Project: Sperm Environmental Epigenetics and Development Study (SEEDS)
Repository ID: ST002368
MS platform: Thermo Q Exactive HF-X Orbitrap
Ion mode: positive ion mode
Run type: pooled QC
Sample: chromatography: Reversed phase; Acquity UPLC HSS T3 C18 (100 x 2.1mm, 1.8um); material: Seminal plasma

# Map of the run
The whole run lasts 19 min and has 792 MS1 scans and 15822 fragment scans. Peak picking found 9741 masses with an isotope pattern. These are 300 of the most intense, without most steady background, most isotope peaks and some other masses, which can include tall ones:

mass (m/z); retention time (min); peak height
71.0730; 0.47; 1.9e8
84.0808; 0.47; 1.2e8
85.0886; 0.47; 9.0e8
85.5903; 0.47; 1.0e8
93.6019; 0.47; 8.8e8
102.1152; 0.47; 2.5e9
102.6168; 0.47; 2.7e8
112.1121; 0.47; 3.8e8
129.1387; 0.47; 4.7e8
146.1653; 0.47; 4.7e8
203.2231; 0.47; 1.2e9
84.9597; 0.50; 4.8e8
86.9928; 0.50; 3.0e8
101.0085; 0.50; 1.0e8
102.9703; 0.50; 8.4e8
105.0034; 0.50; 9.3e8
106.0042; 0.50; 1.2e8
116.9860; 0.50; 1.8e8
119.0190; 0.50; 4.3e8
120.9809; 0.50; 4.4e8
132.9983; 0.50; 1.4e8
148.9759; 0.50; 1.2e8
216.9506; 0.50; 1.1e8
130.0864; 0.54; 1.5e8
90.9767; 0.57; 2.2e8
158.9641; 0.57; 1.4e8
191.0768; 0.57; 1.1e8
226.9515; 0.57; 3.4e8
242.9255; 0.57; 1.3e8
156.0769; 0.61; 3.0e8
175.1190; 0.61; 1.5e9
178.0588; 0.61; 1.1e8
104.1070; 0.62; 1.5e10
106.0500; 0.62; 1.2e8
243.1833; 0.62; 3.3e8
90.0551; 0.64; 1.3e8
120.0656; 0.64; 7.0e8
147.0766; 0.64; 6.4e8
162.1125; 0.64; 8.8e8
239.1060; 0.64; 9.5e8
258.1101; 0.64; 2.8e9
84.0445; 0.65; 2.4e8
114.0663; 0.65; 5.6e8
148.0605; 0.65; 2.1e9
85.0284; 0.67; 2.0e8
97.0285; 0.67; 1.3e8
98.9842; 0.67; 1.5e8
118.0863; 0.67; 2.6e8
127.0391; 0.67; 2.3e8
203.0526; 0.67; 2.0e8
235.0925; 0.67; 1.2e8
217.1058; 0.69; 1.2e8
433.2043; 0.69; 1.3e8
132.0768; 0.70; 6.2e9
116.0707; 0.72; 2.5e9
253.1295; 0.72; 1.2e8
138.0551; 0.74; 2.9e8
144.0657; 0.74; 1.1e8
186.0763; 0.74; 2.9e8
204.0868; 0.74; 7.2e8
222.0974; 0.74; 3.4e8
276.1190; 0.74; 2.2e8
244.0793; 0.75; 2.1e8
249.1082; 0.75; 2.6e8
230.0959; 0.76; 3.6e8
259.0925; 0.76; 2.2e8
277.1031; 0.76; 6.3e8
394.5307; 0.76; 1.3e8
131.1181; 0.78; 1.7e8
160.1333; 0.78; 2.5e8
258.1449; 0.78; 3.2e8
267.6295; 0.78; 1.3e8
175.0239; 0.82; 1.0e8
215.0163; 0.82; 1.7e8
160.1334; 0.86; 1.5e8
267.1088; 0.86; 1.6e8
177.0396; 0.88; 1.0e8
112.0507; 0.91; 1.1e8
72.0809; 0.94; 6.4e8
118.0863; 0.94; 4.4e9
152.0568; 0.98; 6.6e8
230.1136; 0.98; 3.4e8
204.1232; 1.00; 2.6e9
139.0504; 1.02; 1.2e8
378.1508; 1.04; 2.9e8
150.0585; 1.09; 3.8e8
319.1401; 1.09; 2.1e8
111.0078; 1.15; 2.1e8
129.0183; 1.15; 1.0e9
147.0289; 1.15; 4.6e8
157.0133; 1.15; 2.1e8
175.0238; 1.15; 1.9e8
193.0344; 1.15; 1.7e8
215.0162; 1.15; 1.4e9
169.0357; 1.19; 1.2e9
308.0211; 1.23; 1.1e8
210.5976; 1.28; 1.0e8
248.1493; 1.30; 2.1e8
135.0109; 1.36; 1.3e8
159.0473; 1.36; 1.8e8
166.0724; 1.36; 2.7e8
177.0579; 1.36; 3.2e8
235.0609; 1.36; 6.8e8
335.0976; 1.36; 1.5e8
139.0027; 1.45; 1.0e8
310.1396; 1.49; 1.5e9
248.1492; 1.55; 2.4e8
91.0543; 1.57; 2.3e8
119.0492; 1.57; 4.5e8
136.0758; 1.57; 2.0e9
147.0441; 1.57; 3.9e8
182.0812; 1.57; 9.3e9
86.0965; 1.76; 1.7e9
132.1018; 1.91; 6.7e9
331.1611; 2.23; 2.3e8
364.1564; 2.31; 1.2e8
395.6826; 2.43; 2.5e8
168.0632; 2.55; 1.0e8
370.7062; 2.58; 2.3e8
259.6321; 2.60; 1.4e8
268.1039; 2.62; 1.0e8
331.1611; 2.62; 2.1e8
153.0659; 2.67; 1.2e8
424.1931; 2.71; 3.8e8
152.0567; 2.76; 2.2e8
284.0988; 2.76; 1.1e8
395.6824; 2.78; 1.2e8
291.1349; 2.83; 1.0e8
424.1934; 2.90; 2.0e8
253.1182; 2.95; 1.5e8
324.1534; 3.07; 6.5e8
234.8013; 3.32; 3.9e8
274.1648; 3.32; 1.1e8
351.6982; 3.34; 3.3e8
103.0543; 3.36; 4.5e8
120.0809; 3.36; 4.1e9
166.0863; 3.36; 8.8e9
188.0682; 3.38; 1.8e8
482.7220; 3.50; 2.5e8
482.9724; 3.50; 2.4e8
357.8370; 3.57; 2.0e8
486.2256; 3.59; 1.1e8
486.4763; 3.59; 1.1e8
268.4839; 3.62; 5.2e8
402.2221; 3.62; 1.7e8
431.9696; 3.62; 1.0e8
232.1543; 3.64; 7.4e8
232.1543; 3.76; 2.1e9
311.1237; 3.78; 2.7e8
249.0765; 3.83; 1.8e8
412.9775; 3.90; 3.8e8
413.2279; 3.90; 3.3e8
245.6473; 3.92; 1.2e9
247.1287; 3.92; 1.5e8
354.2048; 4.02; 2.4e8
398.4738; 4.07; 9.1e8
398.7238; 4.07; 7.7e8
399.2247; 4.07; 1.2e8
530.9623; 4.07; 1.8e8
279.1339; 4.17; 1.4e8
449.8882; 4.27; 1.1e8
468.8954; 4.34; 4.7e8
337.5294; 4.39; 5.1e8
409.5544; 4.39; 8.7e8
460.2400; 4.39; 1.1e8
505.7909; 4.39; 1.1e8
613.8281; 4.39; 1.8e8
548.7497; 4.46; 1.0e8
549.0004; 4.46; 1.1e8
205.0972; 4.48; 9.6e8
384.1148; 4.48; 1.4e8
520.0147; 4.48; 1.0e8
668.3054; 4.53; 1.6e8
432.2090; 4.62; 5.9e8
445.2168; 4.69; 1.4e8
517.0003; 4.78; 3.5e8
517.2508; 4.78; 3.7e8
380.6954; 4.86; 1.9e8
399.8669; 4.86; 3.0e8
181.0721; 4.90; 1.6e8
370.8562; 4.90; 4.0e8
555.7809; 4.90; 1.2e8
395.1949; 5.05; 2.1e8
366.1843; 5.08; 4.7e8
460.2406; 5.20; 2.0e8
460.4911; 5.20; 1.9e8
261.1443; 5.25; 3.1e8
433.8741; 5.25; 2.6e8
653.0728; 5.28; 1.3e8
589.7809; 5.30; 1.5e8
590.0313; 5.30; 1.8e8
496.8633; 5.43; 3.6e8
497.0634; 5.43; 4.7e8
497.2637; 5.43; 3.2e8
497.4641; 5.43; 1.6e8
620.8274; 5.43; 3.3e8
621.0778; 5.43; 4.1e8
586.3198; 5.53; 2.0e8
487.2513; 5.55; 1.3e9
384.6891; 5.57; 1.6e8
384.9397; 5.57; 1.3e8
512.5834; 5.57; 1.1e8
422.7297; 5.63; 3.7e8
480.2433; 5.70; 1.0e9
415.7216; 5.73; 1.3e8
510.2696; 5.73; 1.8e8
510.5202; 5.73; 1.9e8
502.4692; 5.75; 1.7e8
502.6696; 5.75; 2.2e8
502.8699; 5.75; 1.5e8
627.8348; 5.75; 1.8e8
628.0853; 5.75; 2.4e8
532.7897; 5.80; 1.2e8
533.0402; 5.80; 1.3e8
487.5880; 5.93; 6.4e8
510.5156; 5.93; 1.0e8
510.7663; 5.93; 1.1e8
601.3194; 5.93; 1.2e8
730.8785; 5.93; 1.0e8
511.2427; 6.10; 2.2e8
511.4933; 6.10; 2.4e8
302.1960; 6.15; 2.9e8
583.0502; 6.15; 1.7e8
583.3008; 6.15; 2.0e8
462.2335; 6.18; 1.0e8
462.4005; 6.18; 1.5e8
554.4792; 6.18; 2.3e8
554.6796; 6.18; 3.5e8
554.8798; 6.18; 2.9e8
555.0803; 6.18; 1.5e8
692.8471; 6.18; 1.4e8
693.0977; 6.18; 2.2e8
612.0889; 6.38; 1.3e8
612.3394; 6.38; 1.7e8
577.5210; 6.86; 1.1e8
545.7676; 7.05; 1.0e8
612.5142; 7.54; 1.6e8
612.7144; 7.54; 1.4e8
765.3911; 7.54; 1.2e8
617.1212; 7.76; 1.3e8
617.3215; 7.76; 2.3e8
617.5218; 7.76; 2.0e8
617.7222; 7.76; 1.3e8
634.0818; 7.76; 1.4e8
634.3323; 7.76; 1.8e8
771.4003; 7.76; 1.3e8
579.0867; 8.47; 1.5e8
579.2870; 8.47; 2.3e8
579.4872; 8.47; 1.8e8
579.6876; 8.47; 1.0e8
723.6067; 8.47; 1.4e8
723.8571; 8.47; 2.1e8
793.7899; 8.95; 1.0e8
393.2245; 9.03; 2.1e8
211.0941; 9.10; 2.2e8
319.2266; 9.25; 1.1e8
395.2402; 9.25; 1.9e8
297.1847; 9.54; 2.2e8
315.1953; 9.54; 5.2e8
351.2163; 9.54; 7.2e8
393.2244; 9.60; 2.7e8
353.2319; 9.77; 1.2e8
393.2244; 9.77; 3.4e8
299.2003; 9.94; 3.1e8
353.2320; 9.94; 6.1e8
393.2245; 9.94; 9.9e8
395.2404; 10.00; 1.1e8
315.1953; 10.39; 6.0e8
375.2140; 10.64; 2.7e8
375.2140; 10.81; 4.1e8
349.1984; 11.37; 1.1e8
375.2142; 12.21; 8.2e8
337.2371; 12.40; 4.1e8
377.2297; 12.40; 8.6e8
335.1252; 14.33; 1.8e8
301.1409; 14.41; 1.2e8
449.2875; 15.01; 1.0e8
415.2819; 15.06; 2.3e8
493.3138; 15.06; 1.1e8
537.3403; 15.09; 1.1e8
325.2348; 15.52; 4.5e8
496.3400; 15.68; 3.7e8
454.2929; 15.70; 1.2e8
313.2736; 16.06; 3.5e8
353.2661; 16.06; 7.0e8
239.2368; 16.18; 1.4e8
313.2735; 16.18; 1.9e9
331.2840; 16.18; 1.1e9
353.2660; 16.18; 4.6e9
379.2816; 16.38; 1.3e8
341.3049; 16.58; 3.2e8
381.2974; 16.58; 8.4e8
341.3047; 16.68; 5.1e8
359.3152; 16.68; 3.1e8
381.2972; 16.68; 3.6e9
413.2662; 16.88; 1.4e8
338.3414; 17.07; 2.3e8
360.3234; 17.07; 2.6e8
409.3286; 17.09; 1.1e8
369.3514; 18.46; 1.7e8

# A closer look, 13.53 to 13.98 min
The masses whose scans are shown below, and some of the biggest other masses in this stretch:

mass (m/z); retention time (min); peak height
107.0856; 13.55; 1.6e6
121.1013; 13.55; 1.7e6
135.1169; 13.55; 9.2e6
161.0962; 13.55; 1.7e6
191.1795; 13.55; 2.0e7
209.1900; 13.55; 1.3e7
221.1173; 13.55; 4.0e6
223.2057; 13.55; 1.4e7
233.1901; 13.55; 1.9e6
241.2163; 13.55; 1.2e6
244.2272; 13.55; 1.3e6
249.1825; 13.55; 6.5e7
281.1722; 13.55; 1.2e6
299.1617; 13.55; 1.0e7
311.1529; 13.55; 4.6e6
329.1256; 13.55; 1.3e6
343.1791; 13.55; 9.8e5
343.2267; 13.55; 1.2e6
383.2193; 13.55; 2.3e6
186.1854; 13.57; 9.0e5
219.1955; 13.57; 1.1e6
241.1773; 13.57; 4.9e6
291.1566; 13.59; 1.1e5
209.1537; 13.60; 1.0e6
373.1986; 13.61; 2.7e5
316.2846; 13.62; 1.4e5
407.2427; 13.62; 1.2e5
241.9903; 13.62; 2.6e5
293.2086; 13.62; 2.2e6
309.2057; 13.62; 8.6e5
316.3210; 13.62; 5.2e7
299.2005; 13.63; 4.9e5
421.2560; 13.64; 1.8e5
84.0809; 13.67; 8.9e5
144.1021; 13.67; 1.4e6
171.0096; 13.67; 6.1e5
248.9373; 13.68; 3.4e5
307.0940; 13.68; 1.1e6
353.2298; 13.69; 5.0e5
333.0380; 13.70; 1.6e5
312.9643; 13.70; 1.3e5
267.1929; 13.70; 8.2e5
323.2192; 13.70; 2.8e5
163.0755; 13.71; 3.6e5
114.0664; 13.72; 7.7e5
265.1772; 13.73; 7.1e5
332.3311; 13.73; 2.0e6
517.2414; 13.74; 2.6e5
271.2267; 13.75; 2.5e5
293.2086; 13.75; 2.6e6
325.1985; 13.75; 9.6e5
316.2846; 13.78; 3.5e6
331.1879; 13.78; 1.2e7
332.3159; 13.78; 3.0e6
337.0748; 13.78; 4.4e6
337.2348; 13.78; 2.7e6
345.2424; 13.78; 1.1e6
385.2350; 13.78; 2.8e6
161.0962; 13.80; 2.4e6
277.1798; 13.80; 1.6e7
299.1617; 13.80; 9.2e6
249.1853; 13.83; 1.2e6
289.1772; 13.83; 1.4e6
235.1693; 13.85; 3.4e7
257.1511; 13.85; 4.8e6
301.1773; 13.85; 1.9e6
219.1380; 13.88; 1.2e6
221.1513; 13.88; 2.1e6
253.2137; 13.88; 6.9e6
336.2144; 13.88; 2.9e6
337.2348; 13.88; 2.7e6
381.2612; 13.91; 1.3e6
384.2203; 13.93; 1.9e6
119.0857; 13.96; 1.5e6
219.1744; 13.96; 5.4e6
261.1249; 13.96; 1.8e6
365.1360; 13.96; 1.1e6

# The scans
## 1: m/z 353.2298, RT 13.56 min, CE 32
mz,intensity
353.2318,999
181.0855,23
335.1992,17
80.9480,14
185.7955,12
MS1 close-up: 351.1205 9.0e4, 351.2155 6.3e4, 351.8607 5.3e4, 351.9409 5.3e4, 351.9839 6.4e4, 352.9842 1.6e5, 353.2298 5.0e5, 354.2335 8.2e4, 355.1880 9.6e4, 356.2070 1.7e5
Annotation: Best ion formula, uncertain: C18H34NaO5+. A better scan would help confirm this.

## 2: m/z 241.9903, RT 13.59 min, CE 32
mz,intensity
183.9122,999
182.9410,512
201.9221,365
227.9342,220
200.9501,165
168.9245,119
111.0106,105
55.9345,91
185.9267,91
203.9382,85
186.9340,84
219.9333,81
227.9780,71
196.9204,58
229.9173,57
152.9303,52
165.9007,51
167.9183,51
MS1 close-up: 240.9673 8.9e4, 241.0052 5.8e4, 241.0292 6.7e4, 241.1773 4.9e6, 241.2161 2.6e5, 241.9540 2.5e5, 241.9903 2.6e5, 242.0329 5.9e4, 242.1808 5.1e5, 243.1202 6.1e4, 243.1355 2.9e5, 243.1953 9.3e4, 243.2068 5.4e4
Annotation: Reads as inorganic or metal-containing ion. The spectrum may be mixed.

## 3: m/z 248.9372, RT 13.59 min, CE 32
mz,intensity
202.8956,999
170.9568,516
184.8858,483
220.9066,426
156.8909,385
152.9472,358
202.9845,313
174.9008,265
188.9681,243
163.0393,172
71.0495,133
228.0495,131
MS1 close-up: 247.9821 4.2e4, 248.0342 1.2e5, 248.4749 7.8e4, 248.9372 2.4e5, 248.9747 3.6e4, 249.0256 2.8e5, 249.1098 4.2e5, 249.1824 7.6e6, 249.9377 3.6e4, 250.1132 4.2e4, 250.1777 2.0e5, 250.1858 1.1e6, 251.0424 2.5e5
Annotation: Reads as inorganic or metal-containing ion. The spectrum may be mixed.

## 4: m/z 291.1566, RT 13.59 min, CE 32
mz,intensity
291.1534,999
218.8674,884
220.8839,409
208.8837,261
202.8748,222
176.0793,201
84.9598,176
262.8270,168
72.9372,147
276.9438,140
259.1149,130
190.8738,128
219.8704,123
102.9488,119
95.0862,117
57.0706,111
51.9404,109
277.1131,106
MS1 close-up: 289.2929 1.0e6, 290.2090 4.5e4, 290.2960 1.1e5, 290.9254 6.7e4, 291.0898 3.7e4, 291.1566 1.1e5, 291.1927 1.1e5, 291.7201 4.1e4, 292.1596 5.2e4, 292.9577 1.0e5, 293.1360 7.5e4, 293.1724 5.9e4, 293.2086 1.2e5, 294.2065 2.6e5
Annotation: Reads as inorganic or metal-containing ion. The spectrum may be mixed.

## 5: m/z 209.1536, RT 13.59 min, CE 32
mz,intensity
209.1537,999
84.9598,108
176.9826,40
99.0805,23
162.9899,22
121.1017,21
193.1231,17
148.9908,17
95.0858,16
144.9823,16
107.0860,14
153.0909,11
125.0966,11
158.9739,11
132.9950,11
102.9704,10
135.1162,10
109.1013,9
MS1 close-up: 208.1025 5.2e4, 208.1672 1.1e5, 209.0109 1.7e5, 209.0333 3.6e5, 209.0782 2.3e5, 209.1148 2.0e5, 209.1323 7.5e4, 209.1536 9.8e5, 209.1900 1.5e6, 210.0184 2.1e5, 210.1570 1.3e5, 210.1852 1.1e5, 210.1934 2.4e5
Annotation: Likely formula C13H20O2 ([M+H]+, ion C13H21O2+). The spectrum may be mixed.

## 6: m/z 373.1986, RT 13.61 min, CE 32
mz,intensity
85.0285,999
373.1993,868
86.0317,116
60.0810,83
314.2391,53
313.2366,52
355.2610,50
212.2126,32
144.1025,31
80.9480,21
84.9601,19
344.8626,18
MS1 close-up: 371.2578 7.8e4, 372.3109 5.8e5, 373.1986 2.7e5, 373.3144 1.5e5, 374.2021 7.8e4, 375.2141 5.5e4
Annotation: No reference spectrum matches. No confident formula. Low-mass fragments fit 85.0285 C4H5O2+, 60.0810 C3H10N+.

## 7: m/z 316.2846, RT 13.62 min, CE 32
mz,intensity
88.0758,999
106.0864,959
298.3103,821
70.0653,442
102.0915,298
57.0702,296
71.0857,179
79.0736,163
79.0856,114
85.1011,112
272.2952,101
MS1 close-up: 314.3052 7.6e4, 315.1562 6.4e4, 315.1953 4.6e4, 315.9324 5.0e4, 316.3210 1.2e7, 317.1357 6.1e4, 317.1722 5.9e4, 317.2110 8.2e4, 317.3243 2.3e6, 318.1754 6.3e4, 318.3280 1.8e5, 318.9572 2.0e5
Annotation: Likely formula C18H37NO3 ([M+H]+, ion C18H38NO3+). Class: Fatty Acyls. The spectrum may be mixed.
Peaks:
  272.2952 = C17H38NO+ (loss of CO2)
  106.0864 = C4H12NO2+
  102.0915 = C5H12NO+
  88.0758 = C4H10NO+
  85.1011 = C6H13+
  71.0857 = C5H11+
  70.0653 = C4H8N+
  57.0702 = C4H9+
Possible structures for C18H37NO3 [M+H]+ (probability):
  N,N-bis(2-hydroxyethyl)tetradecanamide, CCCCCCCCCCCCCC(=O)N(CCO)CCO: 0.50
  something else: 0.50

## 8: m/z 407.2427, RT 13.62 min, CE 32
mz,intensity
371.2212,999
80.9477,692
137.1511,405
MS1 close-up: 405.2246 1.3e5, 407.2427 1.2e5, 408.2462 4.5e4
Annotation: Best ion formula, uncertain: C23H35O6+.

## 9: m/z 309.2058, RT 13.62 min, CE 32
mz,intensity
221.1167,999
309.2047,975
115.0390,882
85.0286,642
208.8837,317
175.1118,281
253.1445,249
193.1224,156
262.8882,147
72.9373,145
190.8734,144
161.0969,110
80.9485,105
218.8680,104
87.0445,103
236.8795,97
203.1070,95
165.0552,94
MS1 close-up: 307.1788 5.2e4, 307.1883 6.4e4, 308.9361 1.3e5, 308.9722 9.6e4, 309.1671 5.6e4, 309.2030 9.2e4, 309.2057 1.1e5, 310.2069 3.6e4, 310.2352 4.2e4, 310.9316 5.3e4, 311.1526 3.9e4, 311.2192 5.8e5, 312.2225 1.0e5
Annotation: Likely formula C18H28O4 ([M+H]+, ion C18H29O4+). The spectrum may be mixed.
Peaks:
  309.2047 = C18H29O4+ precursor
  253.1445 = C14H21O4+ (loss of C4H8)
  221.1167 = C13H17O3+ (loss of C5H12O)
  193.1224 = C12H17O2+
  175.1118 = C12H15O+
  165.0552 = C9H9O3+
  161.0969 = C11H13O+
  115.0390 = C5H7O3+
  87.0445 = C4H7O2+
  85.0286 = C4H5O2+

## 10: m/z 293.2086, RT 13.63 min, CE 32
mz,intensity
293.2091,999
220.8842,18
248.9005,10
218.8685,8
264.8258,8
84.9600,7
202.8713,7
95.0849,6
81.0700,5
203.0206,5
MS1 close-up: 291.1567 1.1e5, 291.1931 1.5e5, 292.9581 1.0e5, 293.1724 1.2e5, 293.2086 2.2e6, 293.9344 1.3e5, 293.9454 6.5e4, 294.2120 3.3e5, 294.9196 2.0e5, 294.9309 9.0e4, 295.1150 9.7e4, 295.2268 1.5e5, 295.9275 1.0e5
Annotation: Reads as inorganic or metal-containing ion.

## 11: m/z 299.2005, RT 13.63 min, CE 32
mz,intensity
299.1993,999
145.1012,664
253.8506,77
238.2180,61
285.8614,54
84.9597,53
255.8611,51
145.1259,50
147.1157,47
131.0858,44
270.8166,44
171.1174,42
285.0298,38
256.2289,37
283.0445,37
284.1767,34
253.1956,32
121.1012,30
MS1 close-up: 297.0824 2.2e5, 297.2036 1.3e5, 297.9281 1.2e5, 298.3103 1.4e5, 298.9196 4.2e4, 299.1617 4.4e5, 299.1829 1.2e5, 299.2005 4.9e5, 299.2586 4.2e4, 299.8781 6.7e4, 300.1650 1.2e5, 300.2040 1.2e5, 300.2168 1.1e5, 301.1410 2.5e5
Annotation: Best ion formula, uncertain: C20H27O2+. The spectrum may be mixed.
Peaks:
  299.1993 = C20H27O2+ precursor
  253.1956 = C19H25+ (loss of CH2O2)
  171.1174 = C13H15+
  145.1012 = C11H13+
  131.0858 = C10H11+
  121.1012 = C9H13+
Possible structures for C20H26O2 [M+H]+ (probability):
  CC12CCC3C(CCC4=CC(=O)C5CC5C43C)C1CCC2=O: 0.16
  something else: 0.84

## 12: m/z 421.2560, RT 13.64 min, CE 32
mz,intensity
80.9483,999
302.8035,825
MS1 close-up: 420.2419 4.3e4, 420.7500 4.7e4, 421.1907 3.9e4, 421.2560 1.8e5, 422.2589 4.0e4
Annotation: Best ion formula, uncertain: C22H38NaO6+. A better scan would help confirm this.

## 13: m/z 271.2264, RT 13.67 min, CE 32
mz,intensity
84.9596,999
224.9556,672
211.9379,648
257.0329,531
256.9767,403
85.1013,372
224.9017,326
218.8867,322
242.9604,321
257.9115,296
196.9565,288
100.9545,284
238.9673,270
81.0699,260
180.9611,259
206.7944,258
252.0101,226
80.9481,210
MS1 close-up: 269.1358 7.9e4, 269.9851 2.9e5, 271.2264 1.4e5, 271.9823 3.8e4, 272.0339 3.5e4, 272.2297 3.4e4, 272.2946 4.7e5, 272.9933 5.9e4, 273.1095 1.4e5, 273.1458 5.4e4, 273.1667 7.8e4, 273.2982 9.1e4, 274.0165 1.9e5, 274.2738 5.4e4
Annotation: Best ion formula, uncertain: C16H31O3+. This ion alone may not settle the call. Some main peaks are unassigned, so the spectrum may be mixed.

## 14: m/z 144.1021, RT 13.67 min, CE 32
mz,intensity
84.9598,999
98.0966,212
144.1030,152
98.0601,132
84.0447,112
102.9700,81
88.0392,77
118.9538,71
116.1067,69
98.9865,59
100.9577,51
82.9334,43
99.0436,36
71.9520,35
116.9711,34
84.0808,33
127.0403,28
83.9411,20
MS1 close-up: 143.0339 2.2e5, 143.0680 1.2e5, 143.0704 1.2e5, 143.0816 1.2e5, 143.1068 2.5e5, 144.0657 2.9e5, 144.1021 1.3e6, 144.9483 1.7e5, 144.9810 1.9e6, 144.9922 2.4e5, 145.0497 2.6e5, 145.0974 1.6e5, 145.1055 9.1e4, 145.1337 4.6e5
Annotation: Ion formula C7H14NO2+; adduct and structure open. Some main peaks are unassigned, so the spectrum may be mixed.

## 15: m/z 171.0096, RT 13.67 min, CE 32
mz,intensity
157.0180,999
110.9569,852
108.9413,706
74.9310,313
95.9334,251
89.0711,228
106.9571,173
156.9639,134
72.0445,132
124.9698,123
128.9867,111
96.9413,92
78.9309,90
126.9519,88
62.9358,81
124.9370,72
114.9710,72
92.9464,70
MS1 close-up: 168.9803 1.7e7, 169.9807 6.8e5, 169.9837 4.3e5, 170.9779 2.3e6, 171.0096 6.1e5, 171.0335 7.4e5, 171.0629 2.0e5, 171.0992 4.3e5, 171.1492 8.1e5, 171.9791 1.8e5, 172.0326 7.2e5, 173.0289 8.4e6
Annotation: Reads as inorganic or metal-containing ion. The spectrum may be mixed.

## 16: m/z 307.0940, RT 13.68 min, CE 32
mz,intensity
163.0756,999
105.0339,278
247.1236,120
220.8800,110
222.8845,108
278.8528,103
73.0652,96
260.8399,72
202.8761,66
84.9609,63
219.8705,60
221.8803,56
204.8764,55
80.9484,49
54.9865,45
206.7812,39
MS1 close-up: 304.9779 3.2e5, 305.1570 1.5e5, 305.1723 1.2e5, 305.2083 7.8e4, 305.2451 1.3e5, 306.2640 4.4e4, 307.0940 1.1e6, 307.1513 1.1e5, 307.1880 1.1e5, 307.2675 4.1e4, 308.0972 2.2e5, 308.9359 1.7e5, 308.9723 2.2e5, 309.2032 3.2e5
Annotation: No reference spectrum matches. Ranked ion formulas (unconfirmed): C12H20O7P+ 0.31. Low-mass fragments fit 73.0652 C4H9O+.

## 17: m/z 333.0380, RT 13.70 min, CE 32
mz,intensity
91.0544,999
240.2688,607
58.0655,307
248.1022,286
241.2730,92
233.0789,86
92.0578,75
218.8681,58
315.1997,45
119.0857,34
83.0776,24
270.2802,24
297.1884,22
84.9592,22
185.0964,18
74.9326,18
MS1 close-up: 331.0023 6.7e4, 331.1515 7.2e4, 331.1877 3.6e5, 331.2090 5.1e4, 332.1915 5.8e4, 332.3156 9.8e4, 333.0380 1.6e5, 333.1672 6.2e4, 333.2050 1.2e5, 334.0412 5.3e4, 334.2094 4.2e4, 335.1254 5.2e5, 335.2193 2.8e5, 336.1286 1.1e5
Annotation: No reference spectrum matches. No confident formula. Low-mass fragments fit 91.0544 C7H7+, 58.0655 C3H8N+. The spectrum may be mixed.

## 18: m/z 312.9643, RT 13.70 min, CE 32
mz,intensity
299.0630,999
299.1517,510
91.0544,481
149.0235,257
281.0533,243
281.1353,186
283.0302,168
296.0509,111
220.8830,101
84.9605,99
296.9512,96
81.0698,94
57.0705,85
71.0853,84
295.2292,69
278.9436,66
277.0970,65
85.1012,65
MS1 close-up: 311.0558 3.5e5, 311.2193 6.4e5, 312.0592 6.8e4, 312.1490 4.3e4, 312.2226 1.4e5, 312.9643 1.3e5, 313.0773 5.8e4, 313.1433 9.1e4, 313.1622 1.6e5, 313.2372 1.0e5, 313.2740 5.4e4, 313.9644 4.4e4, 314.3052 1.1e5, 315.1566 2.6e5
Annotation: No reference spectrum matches. No confident formula. Low-mass fragments fit 91.0544 C7H7+, 85.1012 C6H13+, 81.0698 C6H9+, 71.0853 C5H11+, 57.0705 C4H9+. The spectrum may be mixed.

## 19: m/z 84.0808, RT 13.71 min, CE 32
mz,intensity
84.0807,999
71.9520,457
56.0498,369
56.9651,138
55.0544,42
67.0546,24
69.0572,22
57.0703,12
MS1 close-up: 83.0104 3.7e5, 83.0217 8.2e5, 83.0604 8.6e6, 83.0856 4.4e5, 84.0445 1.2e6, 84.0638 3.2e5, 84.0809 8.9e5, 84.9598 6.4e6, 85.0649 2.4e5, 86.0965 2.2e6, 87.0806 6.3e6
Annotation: Ion formula C5H10N+; adduct and structure open. A better scan would help confirm this. The spectrum may be mixed.

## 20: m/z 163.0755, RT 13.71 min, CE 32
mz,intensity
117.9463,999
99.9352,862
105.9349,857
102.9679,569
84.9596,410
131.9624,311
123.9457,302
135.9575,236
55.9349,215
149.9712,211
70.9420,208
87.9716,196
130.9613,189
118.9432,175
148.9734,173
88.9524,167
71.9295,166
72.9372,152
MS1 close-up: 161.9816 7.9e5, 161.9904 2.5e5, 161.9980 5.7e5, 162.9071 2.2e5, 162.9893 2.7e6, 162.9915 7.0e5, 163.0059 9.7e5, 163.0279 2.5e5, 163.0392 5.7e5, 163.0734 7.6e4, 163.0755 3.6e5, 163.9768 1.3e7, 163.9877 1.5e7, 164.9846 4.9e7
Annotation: Reads as inorganic or metal-containing ion. The spectrum may be mixed.

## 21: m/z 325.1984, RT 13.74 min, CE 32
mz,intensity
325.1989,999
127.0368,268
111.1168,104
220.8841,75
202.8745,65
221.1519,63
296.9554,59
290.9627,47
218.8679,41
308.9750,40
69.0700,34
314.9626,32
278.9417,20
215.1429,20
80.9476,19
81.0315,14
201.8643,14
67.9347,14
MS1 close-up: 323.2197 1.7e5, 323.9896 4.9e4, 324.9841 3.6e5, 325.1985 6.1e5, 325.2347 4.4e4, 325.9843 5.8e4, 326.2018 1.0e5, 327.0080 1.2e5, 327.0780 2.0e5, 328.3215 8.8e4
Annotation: Likely formula C16H30O5 ([M+Na]+, ion C16H30NaO5+). Class: Carboxylic acids and derivatives.
Peaks:
  325.1989 = C16H30NaO5+ precursor
  221.1519 = C12H22NaO2+
  215.1429 = C15H19O+
  127.0368 = C4H8NaO3+
  111.1168 = C8H15+
  81.0315 = C3H6NaO+
  69.0700 = C5H9+
Possible structures for C16H30O5 [M+Na]+ (probability):
  CC(C)C(=O)OCC(C)(C)C(OC(=O)C(C)(C)O)C(C)C (in silico): 0.07
  CC(C)C(=O)OC(C(C)C)C(C)(C)COC(=O)C(C)(C)O (in silico): 0.03
  something else: 0.90

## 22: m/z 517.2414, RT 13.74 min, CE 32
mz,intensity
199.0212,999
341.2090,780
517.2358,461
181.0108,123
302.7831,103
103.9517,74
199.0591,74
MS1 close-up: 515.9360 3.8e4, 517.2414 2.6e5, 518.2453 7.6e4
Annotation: Likely formula C26H38O9 ([M+Na]+, ion C26H38NaO9+).
Peaks:
  517.2358 = C26H38NaO9+ precursor
  341.2090 = C20H30NaO3+
  199.0212 = C6H8NaO6+
  181.0108 = C6H6NaO5+

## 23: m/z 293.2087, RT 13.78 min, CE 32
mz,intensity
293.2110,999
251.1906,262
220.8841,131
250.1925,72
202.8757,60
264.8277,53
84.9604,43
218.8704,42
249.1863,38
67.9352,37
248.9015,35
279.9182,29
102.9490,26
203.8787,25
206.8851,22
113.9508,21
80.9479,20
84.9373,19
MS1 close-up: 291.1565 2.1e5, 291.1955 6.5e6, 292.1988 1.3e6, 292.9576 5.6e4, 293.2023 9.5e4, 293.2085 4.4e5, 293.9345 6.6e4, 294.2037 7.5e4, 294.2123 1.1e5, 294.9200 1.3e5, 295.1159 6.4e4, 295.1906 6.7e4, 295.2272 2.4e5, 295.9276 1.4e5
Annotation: Reads as inorganic or metal-containing ion. A better scan would help confirm this.

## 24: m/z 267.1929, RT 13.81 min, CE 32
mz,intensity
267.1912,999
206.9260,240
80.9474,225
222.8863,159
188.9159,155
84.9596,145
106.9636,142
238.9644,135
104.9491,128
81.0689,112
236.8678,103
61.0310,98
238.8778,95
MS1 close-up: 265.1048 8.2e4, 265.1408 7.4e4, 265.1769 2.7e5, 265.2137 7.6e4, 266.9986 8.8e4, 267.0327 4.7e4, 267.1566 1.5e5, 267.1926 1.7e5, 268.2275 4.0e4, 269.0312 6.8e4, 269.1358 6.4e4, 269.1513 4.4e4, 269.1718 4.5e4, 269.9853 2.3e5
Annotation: Reads as inorganic or metal-containing ion. The spectrum may be mixed.

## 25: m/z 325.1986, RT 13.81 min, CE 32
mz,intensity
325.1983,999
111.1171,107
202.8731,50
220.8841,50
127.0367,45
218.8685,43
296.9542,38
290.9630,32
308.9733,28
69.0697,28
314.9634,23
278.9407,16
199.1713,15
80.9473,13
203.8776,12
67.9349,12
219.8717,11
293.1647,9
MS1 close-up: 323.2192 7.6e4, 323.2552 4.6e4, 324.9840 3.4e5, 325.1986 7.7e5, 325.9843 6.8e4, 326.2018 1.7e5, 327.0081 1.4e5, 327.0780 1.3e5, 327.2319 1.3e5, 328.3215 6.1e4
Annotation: Likely formula C16H30O5 ([M+Na]+, ion C16H30NaO5+).

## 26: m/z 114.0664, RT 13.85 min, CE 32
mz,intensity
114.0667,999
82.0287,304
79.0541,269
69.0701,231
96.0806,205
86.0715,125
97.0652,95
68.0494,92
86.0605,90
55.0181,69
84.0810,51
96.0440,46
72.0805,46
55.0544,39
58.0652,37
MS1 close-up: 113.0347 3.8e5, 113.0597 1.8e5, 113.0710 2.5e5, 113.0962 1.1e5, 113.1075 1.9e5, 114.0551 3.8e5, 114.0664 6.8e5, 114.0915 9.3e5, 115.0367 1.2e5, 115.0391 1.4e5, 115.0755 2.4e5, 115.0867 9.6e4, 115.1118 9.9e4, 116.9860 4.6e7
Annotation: Best ion formula, uncertain: C4H8N3O+. The spectrum may be mixed.

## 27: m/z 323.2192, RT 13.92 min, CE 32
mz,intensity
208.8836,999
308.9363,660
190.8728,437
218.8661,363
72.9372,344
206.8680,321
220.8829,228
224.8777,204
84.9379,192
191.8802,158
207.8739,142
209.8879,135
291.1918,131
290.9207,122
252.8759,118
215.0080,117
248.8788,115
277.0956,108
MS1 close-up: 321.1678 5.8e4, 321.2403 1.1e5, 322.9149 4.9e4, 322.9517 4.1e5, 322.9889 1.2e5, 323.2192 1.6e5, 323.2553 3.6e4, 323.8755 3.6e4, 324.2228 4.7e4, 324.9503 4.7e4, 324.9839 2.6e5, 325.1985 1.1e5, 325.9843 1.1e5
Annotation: Ion formula C17H32NaO4+; adduct and structure open. This ion alone may not settle the call. Some main peaks are unassigned, so the spectrum may be mixed. The spectrum may be mixed.

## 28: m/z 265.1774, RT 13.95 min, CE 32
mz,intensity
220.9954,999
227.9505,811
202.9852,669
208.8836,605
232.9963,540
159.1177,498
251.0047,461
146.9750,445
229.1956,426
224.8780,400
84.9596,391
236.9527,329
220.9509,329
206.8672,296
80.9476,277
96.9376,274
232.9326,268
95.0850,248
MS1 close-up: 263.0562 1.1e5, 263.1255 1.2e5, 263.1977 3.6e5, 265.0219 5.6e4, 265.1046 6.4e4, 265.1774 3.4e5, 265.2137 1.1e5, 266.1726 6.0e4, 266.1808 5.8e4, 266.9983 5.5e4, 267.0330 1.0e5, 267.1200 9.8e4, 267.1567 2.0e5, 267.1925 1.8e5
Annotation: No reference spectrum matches. No confident formula. Low-mass fragments fit 95.0850 C7H11+.

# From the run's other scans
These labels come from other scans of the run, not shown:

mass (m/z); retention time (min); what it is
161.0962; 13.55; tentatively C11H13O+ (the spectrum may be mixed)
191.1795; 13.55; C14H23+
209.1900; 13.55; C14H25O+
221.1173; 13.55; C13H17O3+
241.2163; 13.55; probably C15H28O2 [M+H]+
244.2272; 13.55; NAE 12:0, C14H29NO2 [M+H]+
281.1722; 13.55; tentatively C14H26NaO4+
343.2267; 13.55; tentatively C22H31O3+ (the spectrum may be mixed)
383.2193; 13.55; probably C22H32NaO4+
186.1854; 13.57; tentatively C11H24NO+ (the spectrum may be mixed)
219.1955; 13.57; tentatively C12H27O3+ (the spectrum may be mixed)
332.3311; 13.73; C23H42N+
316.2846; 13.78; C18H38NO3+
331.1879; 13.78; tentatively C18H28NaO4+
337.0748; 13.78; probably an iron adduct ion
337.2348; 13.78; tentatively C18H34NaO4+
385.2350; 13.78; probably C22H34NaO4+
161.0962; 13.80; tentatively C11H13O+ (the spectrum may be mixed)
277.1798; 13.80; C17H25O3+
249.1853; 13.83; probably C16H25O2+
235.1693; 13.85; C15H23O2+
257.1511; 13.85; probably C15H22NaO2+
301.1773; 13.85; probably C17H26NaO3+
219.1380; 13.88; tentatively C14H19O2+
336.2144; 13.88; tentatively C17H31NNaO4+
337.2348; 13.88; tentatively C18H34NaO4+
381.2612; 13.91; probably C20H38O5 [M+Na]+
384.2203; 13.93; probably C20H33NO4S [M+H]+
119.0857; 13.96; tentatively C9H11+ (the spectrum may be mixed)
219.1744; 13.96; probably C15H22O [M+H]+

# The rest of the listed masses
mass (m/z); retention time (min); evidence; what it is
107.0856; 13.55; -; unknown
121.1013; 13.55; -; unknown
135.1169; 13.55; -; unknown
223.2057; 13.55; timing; probably [M+H-H2O]+ of the molecule that gives 241.2163 (C15H28O2)
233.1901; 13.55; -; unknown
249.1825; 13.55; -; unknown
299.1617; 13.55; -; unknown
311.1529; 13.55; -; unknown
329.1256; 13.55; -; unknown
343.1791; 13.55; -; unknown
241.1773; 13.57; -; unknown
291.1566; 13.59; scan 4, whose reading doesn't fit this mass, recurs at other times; unknown (perhaps background, or a peak's tail)
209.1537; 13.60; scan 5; probably C13H20O2 [M+H]+ (the spectrum may be mixed)
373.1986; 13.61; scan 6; unknown
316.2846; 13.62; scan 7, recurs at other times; probably C18H37NO3 [M+H]+ (the spectrum may be mixed) (perhaps background, or a peak's tail)
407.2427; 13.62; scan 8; tentatively C23H35O6+
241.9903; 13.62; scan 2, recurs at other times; probably an inorganic or metal-containing ion (perhaps background, or a peak's tail)
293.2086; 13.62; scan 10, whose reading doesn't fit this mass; unknown
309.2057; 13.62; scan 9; probably C18H28O4 [M+H]+ (the spectrum may be mixed)
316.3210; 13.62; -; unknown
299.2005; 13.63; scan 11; tentatively C20H27O2+ (the spectrum may be mixed)
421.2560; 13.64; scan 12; tentatively C22H38NaO6+
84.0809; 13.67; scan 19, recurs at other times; probably C5H10N+ (the spectrum may be mixed) (perhaps background, or a peak's tail)
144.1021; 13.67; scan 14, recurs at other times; probably C7H14NO2+ (the spectrum may be mixed) (perhaps background, or a peak's tail)
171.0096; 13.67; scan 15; probably an inorganic or metal-containing ion
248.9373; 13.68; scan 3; probably an inorganic or metal-containing ion
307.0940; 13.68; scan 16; unknown
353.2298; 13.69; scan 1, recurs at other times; tentatively C18H34NaO5+ (perhaps background, or a peak's tail)
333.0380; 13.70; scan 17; unknown
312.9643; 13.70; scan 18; unknown
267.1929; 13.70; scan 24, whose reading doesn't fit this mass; unknown
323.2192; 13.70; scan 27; probably C17H32NaO4+ (the spectrum may be mixed)
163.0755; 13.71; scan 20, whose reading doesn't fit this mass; unknown
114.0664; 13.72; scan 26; tentatively C4H8N3O+ (the spectrum may be mixed)
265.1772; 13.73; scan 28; unknown
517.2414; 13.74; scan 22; probably C26H38O9 [M+Na]+
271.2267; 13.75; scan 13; tentatively C16H31O3+ (the spectrum may be mixed)
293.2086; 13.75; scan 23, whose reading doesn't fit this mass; unknown
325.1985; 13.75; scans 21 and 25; probably C16H30O5 [M+Na]+
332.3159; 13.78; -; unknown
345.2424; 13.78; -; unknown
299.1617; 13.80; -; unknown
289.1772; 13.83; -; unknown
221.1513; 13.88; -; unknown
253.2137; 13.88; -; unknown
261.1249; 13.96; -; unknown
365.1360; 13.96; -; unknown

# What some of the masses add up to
- At 13.55 min, 2 masses probably come from one molecule, C15H28O2: 241.2163 [M+H]+ and 223.2057 [M+H-H2O]+.